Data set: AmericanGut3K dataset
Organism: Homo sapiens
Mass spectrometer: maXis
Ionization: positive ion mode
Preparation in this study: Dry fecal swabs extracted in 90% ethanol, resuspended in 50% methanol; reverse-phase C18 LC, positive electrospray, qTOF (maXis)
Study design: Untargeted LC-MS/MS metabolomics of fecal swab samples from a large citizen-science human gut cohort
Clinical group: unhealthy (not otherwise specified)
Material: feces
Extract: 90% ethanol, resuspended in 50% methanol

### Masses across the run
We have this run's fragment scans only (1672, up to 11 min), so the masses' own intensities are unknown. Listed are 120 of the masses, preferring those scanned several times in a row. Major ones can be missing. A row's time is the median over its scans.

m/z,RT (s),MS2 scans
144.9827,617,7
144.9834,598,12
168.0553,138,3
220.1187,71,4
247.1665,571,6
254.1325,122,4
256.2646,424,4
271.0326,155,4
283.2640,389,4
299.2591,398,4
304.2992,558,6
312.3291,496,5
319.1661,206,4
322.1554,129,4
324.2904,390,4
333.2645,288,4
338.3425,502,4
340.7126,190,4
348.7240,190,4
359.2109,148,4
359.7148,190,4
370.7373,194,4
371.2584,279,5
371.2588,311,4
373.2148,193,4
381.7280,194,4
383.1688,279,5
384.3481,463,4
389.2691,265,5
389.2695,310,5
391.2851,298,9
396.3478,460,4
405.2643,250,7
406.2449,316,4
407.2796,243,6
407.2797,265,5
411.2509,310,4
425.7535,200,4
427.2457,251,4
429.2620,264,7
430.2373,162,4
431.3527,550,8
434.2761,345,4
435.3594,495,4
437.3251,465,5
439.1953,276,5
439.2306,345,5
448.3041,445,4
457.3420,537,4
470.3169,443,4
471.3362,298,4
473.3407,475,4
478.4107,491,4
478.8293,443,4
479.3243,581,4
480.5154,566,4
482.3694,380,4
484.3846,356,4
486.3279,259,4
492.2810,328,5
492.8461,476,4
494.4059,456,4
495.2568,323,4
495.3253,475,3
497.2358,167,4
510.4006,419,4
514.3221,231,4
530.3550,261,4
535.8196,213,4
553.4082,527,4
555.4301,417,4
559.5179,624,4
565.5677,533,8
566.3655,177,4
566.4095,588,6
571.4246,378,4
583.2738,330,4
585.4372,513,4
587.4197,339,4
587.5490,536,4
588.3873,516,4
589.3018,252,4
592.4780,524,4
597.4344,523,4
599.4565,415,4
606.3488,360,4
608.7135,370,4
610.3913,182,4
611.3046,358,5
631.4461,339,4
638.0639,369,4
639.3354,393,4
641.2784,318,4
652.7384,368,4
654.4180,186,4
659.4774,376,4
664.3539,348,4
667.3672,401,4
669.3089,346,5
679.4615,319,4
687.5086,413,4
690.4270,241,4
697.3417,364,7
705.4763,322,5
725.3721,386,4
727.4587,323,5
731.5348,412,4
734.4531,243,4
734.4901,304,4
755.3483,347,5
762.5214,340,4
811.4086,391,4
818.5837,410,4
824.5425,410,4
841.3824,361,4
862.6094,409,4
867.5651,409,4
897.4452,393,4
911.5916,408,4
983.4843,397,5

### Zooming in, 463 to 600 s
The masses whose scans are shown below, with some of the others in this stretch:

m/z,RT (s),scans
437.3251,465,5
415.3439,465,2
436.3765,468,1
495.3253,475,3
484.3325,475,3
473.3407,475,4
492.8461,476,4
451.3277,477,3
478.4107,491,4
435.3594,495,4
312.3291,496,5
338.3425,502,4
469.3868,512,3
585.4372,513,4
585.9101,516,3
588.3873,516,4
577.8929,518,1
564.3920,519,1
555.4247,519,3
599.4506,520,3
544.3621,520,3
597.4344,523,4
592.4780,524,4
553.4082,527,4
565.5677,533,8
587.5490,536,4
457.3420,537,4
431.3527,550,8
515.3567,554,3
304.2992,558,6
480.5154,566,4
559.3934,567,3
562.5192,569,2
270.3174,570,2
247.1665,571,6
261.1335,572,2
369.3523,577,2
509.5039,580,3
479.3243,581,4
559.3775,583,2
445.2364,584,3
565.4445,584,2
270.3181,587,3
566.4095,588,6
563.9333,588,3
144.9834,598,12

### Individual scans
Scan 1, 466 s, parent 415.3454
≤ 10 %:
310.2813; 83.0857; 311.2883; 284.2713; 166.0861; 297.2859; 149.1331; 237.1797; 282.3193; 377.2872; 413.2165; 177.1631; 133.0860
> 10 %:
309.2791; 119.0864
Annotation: By mass alone: 149.1331 C11H17+, 83.0857 C6H11+. No confident formula. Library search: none.

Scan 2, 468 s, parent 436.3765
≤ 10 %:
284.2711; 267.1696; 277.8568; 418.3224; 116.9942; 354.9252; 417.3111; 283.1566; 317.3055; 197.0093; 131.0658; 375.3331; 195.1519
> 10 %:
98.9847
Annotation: Composition C27H50NO3+; not identified further. This scan alone may not settle the call. Some main peaks are unassigned, so the spectrum may be mixed.

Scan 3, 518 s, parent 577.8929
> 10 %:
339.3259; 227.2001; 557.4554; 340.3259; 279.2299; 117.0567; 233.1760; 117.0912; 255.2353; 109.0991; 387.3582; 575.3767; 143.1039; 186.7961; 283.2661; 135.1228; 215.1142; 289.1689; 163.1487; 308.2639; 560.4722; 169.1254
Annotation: By mass alone: 163.1487 C12H19+, 117.0912 C6H13O2+. No confident formula. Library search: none.

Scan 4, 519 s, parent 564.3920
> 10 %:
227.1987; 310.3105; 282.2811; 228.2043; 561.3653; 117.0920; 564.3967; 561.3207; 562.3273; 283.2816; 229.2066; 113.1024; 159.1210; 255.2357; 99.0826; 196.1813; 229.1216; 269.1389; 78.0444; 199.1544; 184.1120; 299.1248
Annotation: No confident formula. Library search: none.

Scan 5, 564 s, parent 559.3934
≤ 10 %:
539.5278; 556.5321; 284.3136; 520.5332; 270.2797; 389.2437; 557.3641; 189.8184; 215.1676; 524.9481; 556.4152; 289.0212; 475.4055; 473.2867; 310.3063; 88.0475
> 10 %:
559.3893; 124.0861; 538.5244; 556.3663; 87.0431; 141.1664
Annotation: By mass alone: 124.0861 C6H10N3+, 87.0431 C4H7O2+. No confident formula. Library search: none.

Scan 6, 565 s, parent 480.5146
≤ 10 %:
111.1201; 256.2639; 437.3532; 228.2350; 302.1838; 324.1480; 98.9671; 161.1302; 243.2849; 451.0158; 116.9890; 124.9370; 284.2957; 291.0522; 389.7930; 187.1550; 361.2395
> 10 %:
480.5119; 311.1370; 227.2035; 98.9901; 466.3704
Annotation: Tentative composition C32H66NO+. This scan alone may not settle the call.

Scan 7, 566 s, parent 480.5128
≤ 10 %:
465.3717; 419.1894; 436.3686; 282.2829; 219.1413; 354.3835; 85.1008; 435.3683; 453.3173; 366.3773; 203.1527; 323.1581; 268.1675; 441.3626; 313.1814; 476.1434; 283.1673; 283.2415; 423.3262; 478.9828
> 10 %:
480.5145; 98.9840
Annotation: Tentative composition C32H66NO+. This scan alone may not settle the call.

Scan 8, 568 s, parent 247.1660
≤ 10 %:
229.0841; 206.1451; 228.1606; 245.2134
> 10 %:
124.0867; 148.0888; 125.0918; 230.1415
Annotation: Composition C12H19N6+; not identified further. This scan alone may not settle the call.
Peak formulas, by exact mass: 124.0867: C6H10N3+

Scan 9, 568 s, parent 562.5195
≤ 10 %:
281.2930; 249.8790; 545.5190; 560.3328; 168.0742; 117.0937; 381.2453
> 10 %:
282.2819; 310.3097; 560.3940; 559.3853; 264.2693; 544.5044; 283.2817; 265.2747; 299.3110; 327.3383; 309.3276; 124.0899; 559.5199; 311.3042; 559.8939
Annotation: Composition C36H68NO3+; not identified further. This scan alone may not settle the call.

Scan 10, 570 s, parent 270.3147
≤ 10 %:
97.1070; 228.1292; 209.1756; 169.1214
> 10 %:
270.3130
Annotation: Tentative composition C18H40N+. This scan alone may not settle the call.

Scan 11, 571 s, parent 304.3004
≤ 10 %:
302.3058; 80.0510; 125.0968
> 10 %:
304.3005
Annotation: Composition C21H38N+; not identified further. This scan alone may not settle the call.

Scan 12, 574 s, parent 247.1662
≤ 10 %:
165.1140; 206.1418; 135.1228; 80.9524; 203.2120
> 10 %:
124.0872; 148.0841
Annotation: Tentative composition C12H19N6+.
Peak formulas, by exact mass: 124.0872: C6H10N3+; 165.1140: C8H13N4+ (loss of C4H6N2)

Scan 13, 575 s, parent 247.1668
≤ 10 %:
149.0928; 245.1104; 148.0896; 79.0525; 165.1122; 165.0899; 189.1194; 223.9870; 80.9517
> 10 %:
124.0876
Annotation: Tentative composition C12H19N6+. This scan alone may not settle the call.
Peak formulas, by exact mass: 124.0876: C6H10N3+; 165.1122: C8H13N4+ (loss of C4H6N2)

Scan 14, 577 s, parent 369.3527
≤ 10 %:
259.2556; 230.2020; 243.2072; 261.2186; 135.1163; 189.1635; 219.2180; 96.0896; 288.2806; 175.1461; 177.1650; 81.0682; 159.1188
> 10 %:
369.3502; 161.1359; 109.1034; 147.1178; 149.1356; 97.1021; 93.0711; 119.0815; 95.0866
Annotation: Composition C27H45+; not identified further. This scan alone may not settle the call.

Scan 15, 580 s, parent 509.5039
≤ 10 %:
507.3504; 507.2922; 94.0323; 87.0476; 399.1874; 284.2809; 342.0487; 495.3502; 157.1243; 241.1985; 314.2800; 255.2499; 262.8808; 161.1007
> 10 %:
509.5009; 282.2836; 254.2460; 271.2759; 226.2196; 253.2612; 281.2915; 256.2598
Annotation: Tentative composition C32H65N2O2+. This scan alone may not settle the call.

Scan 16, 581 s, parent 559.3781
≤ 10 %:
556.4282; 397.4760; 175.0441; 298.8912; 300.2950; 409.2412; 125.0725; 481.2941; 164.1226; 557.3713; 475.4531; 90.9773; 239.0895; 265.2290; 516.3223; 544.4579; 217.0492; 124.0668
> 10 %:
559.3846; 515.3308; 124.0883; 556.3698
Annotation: No confident formula. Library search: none.

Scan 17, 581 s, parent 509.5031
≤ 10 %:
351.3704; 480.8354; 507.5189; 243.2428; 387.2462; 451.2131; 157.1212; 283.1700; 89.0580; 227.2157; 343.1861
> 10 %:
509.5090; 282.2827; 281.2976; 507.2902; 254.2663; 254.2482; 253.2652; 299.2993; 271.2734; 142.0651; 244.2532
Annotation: By mass alone: 142.0651 C10H8N+. No confident formula. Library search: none.

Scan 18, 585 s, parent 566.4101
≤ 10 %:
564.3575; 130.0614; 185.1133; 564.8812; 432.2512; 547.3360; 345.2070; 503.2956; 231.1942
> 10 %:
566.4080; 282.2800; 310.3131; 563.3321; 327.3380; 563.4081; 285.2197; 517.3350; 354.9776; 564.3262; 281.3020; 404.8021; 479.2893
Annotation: No confident formula. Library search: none.

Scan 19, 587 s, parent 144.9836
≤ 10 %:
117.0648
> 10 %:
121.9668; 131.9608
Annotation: Tentative composition C5H2N2NaS+. This scan alone may not settle the call. Some main peaks are unassigned, so the spectrum may be mixed.

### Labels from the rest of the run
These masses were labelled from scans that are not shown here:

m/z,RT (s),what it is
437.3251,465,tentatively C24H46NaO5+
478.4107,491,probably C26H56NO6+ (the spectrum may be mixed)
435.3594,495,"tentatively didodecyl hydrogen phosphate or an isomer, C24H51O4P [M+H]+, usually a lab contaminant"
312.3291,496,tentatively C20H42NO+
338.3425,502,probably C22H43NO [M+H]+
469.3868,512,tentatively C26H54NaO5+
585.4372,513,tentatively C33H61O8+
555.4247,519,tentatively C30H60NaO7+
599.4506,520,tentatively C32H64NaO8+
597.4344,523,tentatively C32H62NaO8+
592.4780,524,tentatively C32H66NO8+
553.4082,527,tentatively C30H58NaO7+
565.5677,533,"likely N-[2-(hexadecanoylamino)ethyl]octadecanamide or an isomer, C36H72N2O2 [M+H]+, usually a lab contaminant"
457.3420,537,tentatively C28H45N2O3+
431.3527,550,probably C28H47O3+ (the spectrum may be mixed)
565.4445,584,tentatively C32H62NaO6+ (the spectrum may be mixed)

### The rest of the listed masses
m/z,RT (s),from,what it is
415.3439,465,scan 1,unlabelled
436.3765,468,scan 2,probably C27H50NO3+ (the spectrum may be mixed)
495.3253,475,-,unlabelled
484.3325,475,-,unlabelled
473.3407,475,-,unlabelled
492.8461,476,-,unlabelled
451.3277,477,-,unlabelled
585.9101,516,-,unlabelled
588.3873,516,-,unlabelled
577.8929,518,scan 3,unlabelled
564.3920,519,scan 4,unlabelled
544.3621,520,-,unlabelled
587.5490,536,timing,"probably [M+Na]+ of the molecule that gives 565.5677 (likely N-[2-(hexadecanoylamino)ethyl]octadecanamide or an isomer), usually a lab contaminant"
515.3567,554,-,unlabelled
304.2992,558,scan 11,probably C21H38N+
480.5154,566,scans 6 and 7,tentatively C32H66NO+
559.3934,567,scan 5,unlabelled
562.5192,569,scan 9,probably C36H68NO3+
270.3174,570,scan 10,tentatively C18H40N+
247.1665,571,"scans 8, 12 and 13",probably C12H19N6+
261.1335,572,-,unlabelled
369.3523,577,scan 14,probably C27H45+
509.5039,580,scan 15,tentatively C32H65N2O2+
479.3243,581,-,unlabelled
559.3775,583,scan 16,unlabelled
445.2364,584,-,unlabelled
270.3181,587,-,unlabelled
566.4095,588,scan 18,unlabelled
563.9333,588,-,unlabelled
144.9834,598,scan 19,tentatively C5H2N2NaS+ (the spectrum may be mixed)

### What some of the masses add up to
- At 533 s, 2 masses probably come from one molecule, likely N-[2-(hexadecanoylamino)ethyl]octadecanamide or an isomer (C36H72N2O2), usually a lab contaminant: 565.5677 [M+H]+ and 587.5490 [M+Na]+.